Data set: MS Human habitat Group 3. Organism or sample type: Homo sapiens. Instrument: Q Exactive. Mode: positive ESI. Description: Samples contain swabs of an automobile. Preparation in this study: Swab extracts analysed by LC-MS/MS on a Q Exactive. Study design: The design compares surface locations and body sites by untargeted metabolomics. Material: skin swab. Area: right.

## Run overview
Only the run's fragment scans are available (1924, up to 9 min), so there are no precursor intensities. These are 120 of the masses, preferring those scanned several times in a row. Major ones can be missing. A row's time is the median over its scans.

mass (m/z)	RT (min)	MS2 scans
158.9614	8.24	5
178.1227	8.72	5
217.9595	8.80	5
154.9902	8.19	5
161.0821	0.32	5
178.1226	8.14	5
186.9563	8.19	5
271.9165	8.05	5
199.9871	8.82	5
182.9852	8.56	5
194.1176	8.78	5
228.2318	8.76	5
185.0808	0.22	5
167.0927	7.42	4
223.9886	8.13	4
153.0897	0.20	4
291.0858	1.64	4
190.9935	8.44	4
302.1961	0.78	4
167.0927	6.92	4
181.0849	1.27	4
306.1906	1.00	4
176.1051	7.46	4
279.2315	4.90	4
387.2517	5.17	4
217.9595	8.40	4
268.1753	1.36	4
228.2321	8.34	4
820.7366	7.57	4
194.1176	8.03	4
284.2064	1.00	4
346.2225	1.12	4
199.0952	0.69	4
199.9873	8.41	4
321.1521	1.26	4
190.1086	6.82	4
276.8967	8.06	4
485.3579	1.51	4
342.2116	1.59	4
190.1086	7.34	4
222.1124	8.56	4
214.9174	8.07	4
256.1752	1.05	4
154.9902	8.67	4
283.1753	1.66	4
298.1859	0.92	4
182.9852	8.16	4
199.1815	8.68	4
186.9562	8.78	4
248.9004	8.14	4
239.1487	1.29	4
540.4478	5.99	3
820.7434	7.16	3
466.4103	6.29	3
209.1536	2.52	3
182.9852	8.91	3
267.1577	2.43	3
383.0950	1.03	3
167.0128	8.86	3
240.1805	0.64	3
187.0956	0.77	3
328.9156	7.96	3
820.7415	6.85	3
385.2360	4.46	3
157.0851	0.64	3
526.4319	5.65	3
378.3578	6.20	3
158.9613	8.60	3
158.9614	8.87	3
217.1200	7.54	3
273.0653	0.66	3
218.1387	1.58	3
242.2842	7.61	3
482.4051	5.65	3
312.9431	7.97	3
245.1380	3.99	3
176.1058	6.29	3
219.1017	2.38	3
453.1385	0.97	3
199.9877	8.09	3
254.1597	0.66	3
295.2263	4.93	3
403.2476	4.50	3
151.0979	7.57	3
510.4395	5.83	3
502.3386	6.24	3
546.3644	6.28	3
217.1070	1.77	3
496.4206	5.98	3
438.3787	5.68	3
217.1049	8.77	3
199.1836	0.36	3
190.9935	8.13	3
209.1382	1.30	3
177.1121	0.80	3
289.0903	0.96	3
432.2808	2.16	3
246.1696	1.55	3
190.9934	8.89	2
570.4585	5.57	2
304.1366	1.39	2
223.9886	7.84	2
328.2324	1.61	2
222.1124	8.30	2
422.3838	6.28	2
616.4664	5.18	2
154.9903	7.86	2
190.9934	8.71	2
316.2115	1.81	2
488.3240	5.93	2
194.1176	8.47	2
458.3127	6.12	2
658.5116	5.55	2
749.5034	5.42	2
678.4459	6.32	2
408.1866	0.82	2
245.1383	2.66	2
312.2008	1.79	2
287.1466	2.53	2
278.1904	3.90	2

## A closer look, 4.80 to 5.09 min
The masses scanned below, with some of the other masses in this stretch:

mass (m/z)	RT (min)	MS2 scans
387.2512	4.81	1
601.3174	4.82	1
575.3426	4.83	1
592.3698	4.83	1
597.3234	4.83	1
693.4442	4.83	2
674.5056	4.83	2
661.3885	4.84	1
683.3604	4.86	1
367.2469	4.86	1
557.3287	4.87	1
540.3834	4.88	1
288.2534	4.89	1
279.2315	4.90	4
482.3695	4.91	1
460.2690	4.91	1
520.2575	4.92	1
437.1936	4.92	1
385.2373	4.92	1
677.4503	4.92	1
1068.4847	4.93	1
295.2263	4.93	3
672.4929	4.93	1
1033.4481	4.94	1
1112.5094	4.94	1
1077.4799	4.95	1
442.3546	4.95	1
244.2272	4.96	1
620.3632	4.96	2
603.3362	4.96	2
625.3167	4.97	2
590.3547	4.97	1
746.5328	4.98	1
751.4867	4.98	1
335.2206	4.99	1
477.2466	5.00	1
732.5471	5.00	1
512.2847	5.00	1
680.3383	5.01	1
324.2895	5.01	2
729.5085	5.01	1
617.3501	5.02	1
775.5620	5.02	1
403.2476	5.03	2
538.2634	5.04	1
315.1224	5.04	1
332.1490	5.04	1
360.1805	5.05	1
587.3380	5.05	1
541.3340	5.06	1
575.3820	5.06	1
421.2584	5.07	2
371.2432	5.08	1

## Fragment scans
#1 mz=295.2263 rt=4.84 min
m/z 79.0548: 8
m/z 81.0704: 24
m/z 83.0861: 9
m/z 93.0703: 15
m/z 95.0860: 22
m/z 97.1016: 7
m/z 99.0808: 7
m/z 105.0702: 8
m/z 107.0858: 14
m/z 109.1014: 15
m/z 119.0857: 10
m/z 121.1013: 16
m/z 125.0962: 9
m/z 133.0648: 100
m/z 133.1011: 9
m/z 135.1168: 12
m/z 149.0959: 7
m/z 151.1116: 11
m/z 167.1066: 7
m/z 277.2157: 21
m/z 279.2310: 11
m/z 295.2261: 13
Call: Ion C18H31O3+, likely [M+H]+ of C18H30O3; structure open. (p = 0.92).
Peak formulas, by exact mass:
- 79.0548 C6H7+
- 81.0704 C6H9+
- 83.0861 C6H11+
- 93.0703 C7H9+
- 95.0860 C7H11+
- 97.1016 C7H13+
- 99.0808 C6H11O+
- 105.0702 C8H9+
- 107.0858 C8H11+
- 109.1014 C8H13+
- 119.0857 C9H11+
- 121.1013 C9H13+
- 125.0962 C8H13O+
- 133.0648 C9H9O+
- 135.1168 C10H15+
- 149.0959 C10H13O+
- 151.1116 C10H15O+
- 167.1066 C10H15O2+
- 277.2157 C18H29O2+ (loss of H2O)
- 295.2261 precursor

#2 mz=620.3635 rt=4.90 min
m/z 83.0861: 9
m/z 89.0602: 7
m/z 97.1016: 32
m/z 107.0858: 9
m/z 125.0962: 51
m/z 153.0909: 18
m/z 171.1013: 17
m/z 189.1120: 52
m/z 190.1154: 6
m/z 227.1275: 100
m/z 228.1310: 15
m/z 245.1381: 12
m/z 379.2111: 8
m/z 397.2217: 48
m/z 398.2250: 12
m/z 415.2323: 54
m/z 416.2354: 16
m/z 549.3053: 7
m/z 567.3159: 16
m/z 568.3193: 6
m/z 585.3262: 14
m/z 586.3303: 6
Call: Best ion formula, uncertain: C30H54NO12+.
Peak formulas, by exact mass:
- 83.0861 C6H11+
- 89.0602 C4H9O2+
- 97.1016 C7H13+
- 107.0858 C8H11+
- 125.0962 C8H13O+
- 153.0909 C9H13O2+
- 171.1013 C9H15O3+
- 189.1120 C9H17O4+
- 227.1275 C12H19O4+
- 245.1381 C12H21O5+
- 397.2217 C21H33O7+
- 415.2323 C21H35O8+
- 549.3053 C30H45O9+
- 567.3159 C30H47O10+ (loss of 2 H2O + NH3)
- 585.3262 C30H49O11+ (loss of H2O + NH3)

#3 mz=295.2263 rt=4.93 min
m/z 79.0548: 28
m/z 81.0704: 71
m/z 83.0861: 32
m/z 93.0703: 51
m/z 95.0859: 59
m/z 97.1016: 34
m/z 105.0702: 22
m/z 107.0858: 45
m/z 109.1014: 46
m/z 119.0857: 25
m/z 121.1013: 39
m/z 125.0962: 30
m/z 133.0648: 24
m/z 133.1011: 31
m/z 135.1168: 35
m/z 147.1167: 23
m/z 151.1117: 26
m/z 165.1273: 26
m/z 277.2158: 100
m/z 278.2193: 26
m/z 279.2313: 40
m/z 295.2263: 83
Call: The ion is C18H31O3+. (p = 1.00).
Peak formulas, by exact mass:
- 79.0548 C6H7+
- 81.0704 C6H9+
- 83.0861 C6H11+
- 93.0703 C7H9+
- 95.0859 C7H11+
- 97.1016 C7H13+
- 105.0702 C8H9+
- 107.0858 C8H11+
- 109.1014 C8H13+
- 119.0857 C9H11+
- 121.1013 C9H13+
- 125.0962 C8H13O+
- 133.0648 C9H9O+
- 135.1168 C10H15+
- 147.1167 C11H15+
- 151.1117 C10H15O+
- 165.1273 C11H17O+
- 277.2158 C18H29O2+ (loss of H2O)
- 295.2263 precursor

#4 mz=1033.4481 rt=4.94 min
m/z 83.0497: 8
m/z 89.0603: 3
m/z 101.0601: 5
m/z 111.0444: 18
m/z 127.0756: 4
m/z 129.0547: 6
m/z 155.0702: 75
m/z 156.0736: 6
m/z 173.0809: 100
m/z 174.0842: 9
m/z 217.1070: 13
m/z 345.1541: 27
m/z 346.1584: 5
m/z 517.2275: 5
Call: Best ion formula, uncertain: C48H73O24+. (p = 0.86). Likely class: Carboxylic acids and derivatives.
Peak formulas, by exact mass:
- 83.0497 C5H7O+
- 101.0601 C5H9O2+
- 111.0444 C6H7O2+
- 129.0547 C6H9O3+
- 155.0702 C8H11O3+
- 173.0809 C8H13O4+
- 217.1070 C10H17O5+
- 345.1541 C16H25O8+
- 517.2275 C24H37O12+
Structure candidates for C24H36O12 [2M+H]+, most likely first:
- O=C1CCCCC(=O)OCCOC(=O)CCCCC(=O)OCCOC(=O)CCCCC(=O)OCCO1 (in silico) 0.16
- not listed 0.84

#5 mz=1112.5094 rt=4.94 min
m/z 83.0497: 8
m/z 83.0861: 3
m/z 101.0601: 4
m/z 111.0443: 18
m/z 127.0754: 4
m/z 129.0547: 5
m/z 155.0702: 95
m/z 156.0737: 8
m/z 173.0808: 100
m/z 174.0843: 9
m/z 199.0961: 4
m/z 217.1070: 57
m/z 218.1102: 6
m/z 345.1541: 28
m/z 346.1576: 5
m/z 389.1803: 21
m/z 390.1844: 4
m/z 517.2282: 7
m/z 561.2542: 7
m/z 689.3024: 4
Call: By mass alone: 111.0443 C6H7O2+, 83.0497 C5H7O+. No formula scored well. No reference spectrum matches.

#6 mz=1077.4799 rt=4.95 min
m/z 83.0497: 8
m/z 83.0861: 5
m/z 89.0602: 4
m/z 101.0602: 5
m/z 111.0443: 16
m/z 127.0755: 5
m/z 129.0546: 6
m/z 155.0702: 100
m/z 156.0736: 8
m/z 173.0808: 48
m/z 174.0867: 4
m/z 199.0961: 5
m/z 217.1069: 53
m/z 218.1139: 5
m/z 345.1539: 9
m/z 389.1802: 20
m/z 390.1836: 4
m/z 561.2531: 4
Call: By mass alone: 111.0443 C6H7O2+, 83.0861 C6H11+, 83.0497 C5H7O+. No formula scored well. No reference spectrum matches.

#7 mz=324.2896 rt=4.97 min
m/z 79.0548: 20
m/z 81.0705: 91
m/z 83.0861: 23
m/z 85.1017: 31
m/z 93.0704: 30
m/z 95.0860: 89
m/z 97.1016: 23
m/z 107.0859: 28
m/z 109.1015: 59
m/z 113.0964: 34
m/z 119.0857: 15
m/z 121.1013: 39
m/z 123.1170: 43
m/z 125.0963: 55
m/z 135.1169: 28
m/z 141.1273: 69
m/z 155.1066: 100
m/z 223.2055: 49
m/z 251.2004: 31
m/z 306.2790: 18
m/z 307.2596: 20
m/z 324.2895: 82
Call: The ion is C20H38NO2+. (p = 1.00).
Peak formulas, by exact mass:
- 79.0548 C6H7+
- 81.0705 C6H9+
- 83.0861 C6H11+
- 85.1017 C6H13+
- 93.0704 C7H9+
- 95.0860 C7H11+
- 97.1016 C7H13+
- 107.0859 C8H11+
- 109.1015 C8H13+
- 113.0964 C7H13O+
- 119.0857 C9H11+
- 121.1013 C9H13+
- 123.1170 C9H15+
- 125.0963 C8H13O+
- 135.1169 C10H15+
- 141.1273 C9H17O+
- 155.1066 C9H15O2+
- 223.2055 C15H27O+
- 251.2004 C16H27O2+ (loss of C4H11N)
- 306.2790 C20H36NO+ (loss of H2O)
- 324.2895 precursor

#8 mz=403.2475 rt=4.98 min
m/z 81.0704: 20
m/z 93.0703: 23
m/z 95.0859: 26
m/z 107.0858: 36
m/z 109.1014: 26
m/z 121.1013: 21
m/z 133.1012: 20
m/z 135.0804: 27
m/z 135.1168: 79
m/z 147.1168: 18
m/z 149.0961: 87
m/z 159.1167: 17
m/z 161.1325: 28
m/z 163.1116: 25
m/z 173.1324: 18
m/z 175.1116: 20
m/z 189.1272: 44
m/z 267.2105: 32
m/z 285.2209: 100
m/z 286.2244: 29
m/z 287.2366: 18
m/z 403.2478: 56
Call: The ion is C24H35O5+. (p = 1.00).
Peak formulas, by exact mass:
- 81.0704 C6H9+
- 93.0703 C7H9+
- 95.0859 C7H11+
- 107.0858 C8H11+
- 109.1014 C8H13+
- 121.1013 C9H13+
- 135.0804 C9H11O+
- 135.1168 C10H15+
- 147.1168 C11H15+
- 149.0961 C10H13O+
- 159.1167 C12H15+
- 161.1325 C12H17+
- 163.1116 C11H15O+
- 173.1324 C13H17+
- 175.1116 C12H15O+
- 189.1272 C13H17O+
- 267.2105 C20H27+
- 285.2209 C20H29O+
- 287.2366 C20H31O+
- 403.2478 precursor

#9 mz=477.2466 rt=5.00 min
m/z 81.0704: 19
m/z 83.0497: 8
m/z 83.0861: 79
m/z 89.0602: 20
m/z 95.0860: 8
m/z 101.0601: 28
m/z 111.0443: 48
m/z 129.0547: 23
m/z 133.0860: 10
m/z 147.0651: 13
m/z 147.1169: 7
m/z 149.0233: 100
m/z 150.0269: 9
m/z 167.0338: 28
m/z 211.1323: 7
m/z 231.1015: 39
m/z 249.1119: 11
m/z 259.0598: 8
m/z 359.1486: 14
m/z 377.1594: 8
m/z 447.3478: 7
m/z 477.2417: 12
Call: Best ion formula, uncertain: C26H37O8+. This ion alone may not settle the call. (p = 0.73).
Peak formulas, by exact mass:
- 81.0704 C6H9+
- 83.0497 C5H7O+
- 83.0861 C6H11+
- 89.0602 C4H9O2+
- 95.0860 C7H11+
- 101.0601 C5H9O2+
- 111.0443 C6H7O2+
- 129.0547 C6H9O3+
- 147.0651 C6H11O4+
- 147.1169 C11H15+
- 149.0233 C8H5O3+
- 167.0338 C8H7O4+
- 211.1323 C12H19O3+
- 231.1015 C14H15O3+
- 249.1119 C14H17O4+
- 259.0598 C14H11O5+
- 359.1486 C20H23O6+
- 377.1594 C20H25O7+

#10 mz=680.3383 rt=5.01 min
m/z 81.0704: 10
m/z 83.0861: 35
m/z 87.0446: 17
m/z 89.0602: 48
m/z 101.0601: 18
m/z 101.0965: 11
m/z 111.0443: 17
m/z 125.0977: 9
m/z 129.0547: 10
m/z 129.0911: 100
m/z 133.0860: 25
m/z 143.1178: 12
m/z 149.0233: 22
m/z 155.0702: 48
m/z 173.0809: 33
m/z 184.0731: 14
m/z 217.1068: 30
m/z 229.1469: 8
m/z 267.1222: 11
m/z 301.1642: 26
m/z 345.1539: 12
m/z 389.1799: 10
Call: By mass alone: 111.0443 C6H7O2+, 101.0965 C6H13O+, 101.0601 C5H9O2+, 89.0602 C4H9O2+, 87.0446 C4H7O2+, 83.0861 C6H11+, 81.0704 C6H9+. Often a marker: 89.0602 (polyethylene glycol unit); isomers are possible. No formula scored well. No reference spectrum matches.

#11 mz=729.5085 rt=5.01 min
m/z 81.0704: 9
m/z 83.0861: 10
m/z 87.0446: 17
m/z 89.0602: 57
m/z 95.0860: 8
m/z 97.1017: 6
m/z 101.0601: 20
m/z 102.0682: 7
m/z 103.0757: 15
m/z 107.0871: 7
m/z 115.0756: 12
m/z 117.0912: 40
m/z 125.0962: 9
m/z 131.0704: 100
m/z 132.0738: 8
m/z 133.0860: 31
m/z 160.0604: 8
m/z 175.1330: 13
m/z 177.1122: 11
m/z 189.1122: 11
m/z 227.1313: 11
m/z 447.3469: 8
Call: By mass alone: 117.0912 C6H13O2+, 115.0756 C6H11O2+, 103.0757 C5H11O2+, 101.0601 C5H9O2+, 97.1017 C7H13+, 95.0860 C7H11+, 89.0602 C4H9O2+, 87.0446 C4H7O2+, 83.0861 C6H11+, 81.0704 C6H9+. Often a marker: 89.0602 (polyethylene glycol unit); isomers are possible. No formula scored well. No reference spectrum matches.

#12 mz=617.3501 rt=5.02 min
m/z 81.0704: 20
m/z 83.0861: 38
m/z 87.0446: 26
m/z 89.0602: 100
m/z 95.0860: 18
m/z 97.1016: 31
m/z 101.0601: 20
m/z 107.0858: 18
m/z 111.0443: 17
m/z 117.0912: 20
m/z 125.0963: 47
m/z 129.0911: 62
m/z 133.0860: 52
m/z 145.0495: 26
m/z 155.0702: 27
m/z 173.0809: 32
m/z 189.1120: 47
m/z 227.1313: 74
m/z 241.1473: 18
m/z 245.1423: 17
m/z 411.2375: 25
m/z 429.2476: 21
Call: Best ion formula, uncertain: C31H53O12+. This ion alone may not settle the call. (p = 0.76).
Peak formulas, by exact mass:
- 81.0704 C6H9+
- 83.0861 C6H11+
- 87.0446 C4H7O2+
- 89.0602 C4H9O2+
- 95.0860 C7H11+
- 97.1016 C7H13+
- 101.0601 C5H9O2+
- 107.0858 C8H11+
- 111.0443 C6H7O2+
- 117.0912 C6H13O2+
- 125.0963 C8H13O+
- 129.0911 C7H13O2+
- 145.0495 C6H9O4+
- 155.0702 C8H11O3+
- 173.0809 C8H13O4+
- 189.1120 C9H17O4+
- 411.2375 C22H35O7+
- 429.2476 C22H37O8+

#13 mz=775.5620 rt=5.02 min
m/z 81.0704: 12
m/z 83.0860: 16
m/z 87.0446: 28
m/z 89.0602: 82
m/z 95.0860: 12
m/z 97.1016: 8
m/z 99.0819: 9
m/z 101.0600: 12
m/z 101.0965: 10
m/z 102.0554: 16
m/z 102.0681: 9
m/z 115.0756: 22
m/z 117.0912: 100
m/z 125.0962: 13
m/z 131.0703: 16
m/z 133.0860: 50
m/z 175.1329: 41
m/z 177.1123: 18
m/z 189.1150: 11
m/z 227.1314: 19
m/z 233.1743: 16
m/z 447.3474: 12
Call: By mass alone: 117.0912 C6H13O2+, 115.0756 C6H11O2+, 102.0554 C4H8NO2+, 101.0965 C6H13O+, 101.0600 C5H9O2+, 97.1016 C7H13+, 95.0860 C7H11+, 89.0602 C4H9O2+, 87.0446 C4H7O2+, 83.0860 C6H11+, 81.0704 C6H9+. Often a marker: 89.0602 (polyethylene glycol unit); isomers are possible. No formula scored well. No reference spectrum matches.

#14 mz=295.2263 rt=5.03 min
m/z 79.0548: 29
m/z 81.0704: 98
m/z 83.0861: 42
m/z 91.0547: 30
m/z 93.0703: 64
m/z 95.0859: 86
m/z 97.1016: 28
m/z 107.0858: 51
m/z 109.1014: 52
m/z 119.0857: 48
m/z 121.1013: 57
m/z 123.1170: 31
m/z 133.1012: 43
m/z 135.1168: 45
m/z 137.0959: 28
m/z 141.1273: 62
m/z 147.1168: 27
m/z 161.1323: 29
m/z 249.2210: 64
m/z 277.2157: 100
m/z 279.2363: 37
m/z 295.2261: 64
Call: Ion C18H31O3+, likely [M+H]+ of C18H30O3; structure open. (p = 0.83).
Peak formulas, by exact mass:
- 79.0548 C6H7+
- 81.0704 C6H9+
- 83.0861 C6H11+
- 91.0547 C7H7+
- 93.0703 C7H9+
- 95.0859 C7H11+
- 97.1016 C7H13+
- 107.0858 C8H11+
- 109.1014 C8H13+
- 119.0857 C9H11+
- 121.1013 C9H13+
- 123.1170 C9H15+
- 135.1168 C10H15+
- 137.0959 C9H13O+
- 141.1273 C9H17O+
- 147.1168 C11H15+
- 161.1323 C12H17+
- 249.2210 C17H29O+ (loss of CH2O2)
- 277.2157 C18H29O2+ (loss of H2O)
- 295.2261 precursor
Structure candidates for C18H30O3 [M+H]+, most likely first:
- 13-(3-oxocyclopenten-1-yl)tridecanoic acid, O=C(O)CCCCCCCCCCCCC1=CC(=O)CC1 0.08
- CCCCCC1=C(CCCCCCCC(=O)O)CCC1=O (in silico) 0.04
- 8-((1R,5S)-2-oxo-5-pentylcyclopent-3-en-1-yl)octanoic acid, CCCCCC1C=CC(=O)C1CCCCCCCC(=O)O 0.04
- not listed 0.84

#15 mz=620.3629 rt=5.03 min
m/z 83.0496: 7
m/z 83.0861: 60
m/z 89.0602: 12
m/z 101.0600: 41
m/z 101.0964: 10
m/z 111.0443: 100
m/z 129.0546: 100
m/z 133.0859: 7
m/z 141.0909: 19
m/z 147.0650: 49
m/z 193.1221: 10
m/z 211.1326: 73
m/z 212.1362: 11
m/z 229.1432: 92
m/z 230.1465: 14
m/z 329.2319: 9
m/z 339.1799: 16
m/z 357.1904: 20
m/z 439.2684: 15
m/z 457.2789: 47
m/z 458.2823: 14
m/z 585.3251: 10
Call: Ion C30H54NO12+, likely [M+NH4]+ of C30H50O12; structure open. (p = 0.83).
Peak formulas, by exact mass:
- 83.0496 C5H7O+
- 83.0861 C6H11+
- 89.0602 C4H9O2+
- 101.0600 C5H9O2+
- 101.0964 C6H13O+
- 111.0443 C6H7O2+
- 129.0546 C6H9O3+
- 141.0909 C8H13O2+
- 147.0650 C6H11O4+
- 193.1221 C12H17O2+
- 211.1326 C12H19O3+
- 229.1432 C12H21O4+
- 329.2319 C18H33O5+
- 339.1799 C18H27O6+
- 357.1904 C18H29O7+
- 439.2684 C24H39O7+
- 457.2789 C24H41O8+
- 585.3251 C30H49O11+ (loss of H2O + NH3)
Structure candidates for C30H50O12 [M+NH4]+, most likely first:
- O=C(O)CCCCC(=O)OCCCCCCOC(=O)CCCCC(=O)OCCCCCCOC(=O)CCCCC(=O)O (in silico) 0.21
- not listed 0.79

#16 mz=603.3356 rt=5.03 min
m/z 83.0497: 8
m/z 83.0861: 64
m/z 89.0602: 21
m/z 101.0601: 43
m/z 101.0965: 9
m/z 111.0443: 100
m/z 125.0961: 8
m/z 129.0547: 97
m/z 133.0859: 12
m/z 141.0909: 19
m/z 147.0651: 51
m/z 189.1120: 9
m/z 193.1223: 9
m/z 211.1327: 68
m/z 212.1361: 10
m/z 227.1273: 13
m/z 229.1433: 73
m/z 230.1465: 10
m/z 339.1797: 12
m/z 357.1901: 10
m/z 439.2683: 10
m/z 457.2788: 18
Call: Elutes with scan 15, and the two masses fit one molecule, C30H50O12, as [M+NH4]+ there and [M+H]+ here. The ion is then C30H51O12+.
Peak formulas, by exact mass:
- 83.0497 C5H7O+
- 83.0861 C6H11+
- 89.0602 C4H9O2+
- 101.0601 C5H9O2+
- 101.0965 C6H13O+
- 111.0443 C6H7O2+
- 125.0961 C8H13O+
- 129.0547 C6H9O3+
- 141.0909 C8H13O2+
- 147.0651 C6H11O4+
- 189.1120 C9H17O4+
- 193.1223 C12H17O2+
- 211.1327 C12H19O3+
- 227.1273 C12H19O4+
- 229.1433 C12H21O4+
- 339.1797 C18H27O6+
- 357.1901 C18H29O7+
- 439.2683 C24H39O7+
- 457.2788 C24H41O8+

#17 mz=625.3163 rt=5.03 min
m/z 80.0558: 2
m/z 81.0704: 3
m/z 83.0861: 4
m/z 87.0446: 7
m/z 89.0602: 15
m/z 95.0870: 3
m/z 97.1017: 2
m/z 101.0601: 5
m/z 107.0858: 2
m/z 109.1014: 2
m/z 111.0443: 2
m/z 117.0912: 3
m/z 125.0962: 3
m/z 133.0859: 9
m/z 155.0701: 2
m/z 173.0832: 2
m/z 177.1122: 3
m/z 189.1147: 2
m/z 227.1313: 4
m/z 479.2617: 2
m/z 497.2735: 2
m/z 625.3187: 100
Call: Appears at about the same time as scan 15, and together they fit one molecule, C30H50O12, as [M+NH4]+ there and [M+Na]+ here. The ion is then C30H50NaO12+.
Peak formulas, by exact mass:
- 81.0704 C6H9+
- 83.0861 C6H11+
- 87.0446 C4H7O2+
- 89.0602 C4H9O2+
- 97.1017 C7H13+
- 101.0601 C5H9O2+
- 107.0858 C8H11+
- 109.1014 C8H13+
- 111.0443 C6H7O2+
- 117.0912 C6H13O2+
- 125.0962 C8H13O+
- 155.0701 C8H11O3+
- 479.2617 C24H40NaO8+
- 625.3187 precursor

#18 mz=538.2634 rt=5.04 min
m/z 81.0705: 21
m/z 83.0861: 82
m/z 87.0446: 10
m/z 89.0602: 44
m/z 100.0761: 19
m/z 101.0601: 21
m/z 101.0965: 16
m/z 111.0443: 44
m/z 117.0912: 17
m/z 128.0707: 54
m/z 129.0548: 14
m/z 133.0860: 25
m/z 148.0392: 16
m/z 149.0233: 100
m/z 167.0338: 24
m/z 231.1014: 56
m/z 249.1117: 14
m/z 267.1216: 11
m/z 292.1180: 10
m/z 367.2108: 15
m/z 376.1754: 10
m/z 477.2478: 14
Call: Tentative formulas, best first: C27H40NO10+, score 0.88. Assuming C27H40NO10+: peaks explained: 477.2478 C26H37O8+, 376.1754 C20H26NO6+, 367.2108 C20H31O6+, 292.1180 C15H18NO5+, 249.1117 C14H17O4+, 231.1014 C14H15O3+, 167.0338 C8H7O4+, 149.0233 C8H5O3+, 148.0392 C8H6NO2+, 129.0548 C6H9O3+, 128.0707 C6H10NO2+, 117.0912 C6H13O2+, 111.0443 C6H7O2+, 101.0965 C6H13O+, 101.0601 C5H9O2+, 100.0761 C5H10NO+, 89.0602 C4H9O2+, 87.0446 C4H7O2+, 83.0861 C6H11+, 81.0705 C6H9+. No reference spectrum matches.

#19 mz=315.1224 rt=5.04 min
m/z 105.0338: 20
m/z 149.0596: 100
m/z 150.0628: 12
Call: Tentatively Diethylene glycol dibenzoate, O=C(OCCOCCOC(=O)c1ccccc1)c1ccccc1 (C18H18O5, [M+H]+). (p = 0.54).
Peak formulas, by exact mass:
- 105.0338 C7H5O+
- 149.0596 C9H9O2+
Structure candidates for C18H18O5 [M+H]+, most likely first:
- Diethylene glycol dibenzoate, O=C(OCCOCCOC(=O)c1ccccc1)c1ccccc1 0.54
- not listed 0.46

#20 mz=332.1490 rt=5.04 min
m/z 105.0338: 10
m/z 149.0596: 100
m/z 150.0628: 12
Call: Appears at about the same time as scan 19, and together they fit one molecule, C18H18O5, as [M+H]+ there and [M+NH4]+ here. C18H18O5, seen as [M+NH4]+; assigned to Diethylene glycol dibenzoate, O=C(OCCOCCOC(=O)c1ccccc1)c1ccccc1. (p = 0.97).
Peak formulas, by exact mass:
- 105.0338 C7H5O+ benzoyl
- 149.0596 C9H9O2+ (*CCOC(=O)c1ccccc1)
Structure candidates for C18H18O5 [M+NH4]+, most likely first:
- Diethylene glycol dibenzoate, O=C(OCCOCCOC(=O)c1ccccc1)c1ccccc1 0.97
- not listed 0.03

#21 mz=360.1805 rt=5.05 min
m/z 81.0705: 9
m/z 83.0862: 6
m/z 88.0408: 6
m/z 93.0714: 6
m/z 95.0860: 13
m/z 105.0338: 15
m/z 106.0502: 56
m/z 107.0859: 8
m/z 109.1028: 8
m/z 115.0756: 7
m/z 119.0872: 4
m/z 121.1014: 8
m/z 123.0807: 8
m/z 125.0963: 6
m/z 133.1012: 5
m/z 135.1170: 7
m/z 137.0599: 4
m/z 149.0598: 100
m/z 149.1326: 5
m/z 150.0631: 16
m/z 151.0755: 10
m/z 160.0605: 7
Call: The ion is C20H26NO5+. A better scan would help confirm this. (p = 0.92).
Peak formulas, by exact mass:
- 81.0705 C6H9+
- 83.0862 C6H11+
- 95.0860 C7H11+
- 105.0338 C7H5O+
- 107.0859 C8H11+
- 115.0756 C6H11O2+
- 121.1014 C9H13+
- 123.0807 C8H11O+
- 125.0963 C8H13O+
- 135.1170 C10H15+
- 137.0599 C8H9O2+
- 149.0598 C9H9O2+
- 149.1326 C11H17+
- 151.0755 C9H11O2+
- 160.0605 C6H10NO4+

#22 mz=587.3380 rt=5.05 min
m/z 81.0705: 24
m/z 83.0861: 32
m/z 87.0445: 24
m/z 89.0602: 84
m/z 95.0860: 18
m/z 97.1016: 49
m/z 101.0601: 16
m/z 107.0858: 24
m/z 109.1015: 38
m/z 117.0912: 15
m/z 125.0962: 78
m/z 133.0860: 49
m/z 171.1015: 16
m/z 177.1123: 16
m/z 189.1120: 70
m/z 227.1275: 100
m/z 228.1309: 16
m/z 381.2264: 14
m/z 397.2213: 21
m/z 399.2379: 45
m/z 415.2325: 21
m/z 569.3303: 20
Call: Precursor loses H2O to 569.3303. By mass alone: 117.0912 C6H13O2+, 109.1015 C8H13+, 107.0858 C8H11+, 101.0601 C5H9O2+, 97.1016 C7H13+, 95.0860 C7H11+, 89.0602 C4H9O2+, 87.0445 C4H7O2+, 83.0861 C6H11+, 81.0705 C6H9+. Often a marker: 89.0602 (polyethylene glycol unit); isomers are possible. No formula scored well. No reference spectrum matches.

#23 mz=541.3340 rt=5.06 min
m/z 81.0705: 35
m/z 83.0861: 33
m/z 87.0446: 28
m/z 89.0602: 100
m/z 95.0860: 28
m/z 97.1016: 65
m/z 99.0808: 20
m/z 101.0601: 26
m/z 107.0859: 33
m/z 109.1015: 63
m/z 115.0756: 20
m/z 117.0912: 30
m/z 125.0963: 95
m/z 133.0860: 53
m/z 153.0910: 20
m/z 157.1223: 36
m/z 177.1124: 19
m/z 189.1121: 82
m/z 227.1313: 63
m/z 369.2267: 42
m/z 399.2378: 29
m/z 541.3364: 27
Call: By mass alone: 125.0963 C8H13O+, 117.0912 C6H13O2+, 115.0756 C6H11O2+, 109.1015 C8H13+, 107.0859 C8H11+, 101.0601 C5H9O2+, 99.0808 C6H11O+, 97.1016 C7H13+, 95.0860 C7H11+, 89.0602 C4H9O2+, 87.0446 C4H7O2+, 83.0861 C6H11+, 81.0705 C6H9+. Often a marker: 89.0602 (polyethylene glycol unit); isomers are possible. Tentative formulas, best first: C27H50NaO9+, score 0.15; C29H49O9+, score 0.14; C24H49N2O11+, score 0.14. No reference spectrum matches.

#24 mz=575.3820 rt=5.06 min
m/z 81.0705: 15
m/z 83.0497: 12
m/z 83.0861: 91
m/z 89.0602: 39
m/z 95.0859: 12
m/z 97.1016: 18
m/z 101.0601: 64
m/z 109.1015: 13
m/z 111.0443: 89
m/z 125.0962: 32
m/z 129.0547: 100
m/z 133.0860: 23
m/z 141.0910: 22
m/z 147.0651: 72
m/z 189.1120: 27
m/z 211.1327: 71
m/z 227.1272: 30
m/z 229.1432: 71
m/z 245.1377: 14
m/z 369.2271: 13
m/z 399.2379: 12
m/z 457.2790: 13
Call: By mass alone: 111.0443 C6H7O2+, 109.1015 C8H13+, 101.0601 C5H9O2+, 97.1016 C7H13+, 95.0859 C7H11+, 89.0602 C4H9O2+, 83.0861 C6H11+, 83.0497 C5H7O+, 81.0705 C6H9+. Often a marker: 89.0602 (polyethylene glycol unit); isomers are possible. No formula scored well. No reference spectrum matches.

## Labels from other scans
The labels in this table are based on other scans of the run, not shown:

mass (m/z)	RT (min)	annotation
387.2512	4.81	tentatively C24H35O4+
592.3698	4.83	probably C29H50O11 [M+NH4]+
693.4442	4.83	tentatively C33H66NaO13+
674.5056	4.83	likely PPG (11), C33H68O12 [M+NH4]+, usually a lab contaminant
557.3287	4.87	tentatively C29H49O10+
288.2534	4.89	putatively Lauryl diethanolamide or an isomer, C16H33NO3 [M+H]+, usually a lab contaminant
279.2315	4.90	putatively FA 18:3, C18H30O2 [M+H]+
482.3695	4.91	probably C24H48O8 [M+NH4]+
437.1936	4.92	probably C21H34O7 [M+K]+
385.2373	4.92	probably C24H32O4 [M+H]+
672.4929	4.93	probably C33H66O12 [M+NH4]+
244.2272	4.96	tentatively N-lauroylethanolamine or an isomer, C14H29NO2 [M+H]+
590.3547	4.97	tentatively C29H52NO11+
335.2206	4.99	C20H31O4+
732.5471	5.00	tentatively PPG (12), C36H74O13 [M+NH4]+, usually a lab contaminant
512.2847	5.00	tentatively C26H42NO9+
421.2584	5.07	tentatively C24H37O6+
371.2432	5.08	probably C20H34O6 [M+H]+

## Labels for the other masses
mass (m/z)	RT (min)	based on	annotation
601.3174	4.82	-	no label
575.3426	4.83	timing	probably [M+H]+ of the molecule that gives 592.3698 (C29H50O11)
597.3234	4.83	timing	probably [M+Na]+ of the molecule that gives 592.3698 (C29H50O11)
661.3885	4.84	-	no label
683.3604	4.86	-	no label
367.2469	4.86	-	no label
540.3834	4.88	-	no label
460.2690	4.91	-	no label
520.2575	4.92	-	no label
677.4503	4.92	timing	probably [M+Na]+ of the molecule that gives 672.4929 (C33H66O12)
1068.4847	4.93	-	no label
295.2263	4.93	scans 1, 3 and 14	probably C18H30O3 [M+H]+
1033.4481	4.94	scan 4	tentatively C48H73O24+
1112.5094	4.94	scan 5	no label
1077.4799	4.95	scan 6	no label
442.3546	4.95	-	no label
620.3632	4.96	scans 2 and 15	probably C30H50O12 [M+NH4]+
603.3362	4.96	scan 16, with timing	probably [M+H]+ of the molecule that gives 620.3632 (C30H50O12)
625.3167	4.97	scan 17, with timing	probably [M+Na]+ of the molecule that gives 620.3632 (C30H50O12)
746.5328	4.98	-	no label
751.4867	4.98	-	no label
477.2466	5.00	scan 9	tentatively C26H37O8+
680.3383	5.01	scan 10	no label
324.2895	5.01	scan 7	C20H38NO2+
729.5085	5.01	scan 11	no label
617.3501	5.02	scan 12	tentatively C31H53O12+
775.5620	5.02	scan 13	no label
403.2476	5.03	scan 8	C24H35O5+
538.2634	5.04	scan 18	no label
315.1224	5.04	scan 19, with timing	probably [M+H]+ of the molecule that gives 332.1490 (Diethylene glycol dibenzoate), usually a lab contaminant
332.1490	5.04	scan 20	Diethylene glycol dibenzoate, C18H18O5 [M+NH4]+, usually a lab contaminant
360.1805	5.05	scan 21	probably C20H26NO5+
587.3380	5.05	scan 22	no label
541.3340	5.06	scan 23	no label
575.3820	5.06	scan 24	no label

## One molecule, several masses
- At 4.83 min, 3 masses probably come from one molecule, C29H50O11: 592.3698 [M+NH4]+, 575.3426 [M+H]+ and 597.3234 [M+Na]+.
- At 4.93 min, 2 masses probably come from one molecule, C33H66O12: 672.4929 [M+NH4]+ and 677.4503 [M+Na]+.
- At 4.96 min, 3 masses probably come from one molecule, C30H50O12: 620.3632 [M+NH4]+, 603.3362 [M+H]+ and 625.3167 [M+Na]+.
- At 5.04 min, 2 masses probably come from one molecule, Diethylene glycol dibenzoate (C18H18O5), usually a lab contaminant: 332.1490 [M+NH4]+ and 315.1224 [M+H]+.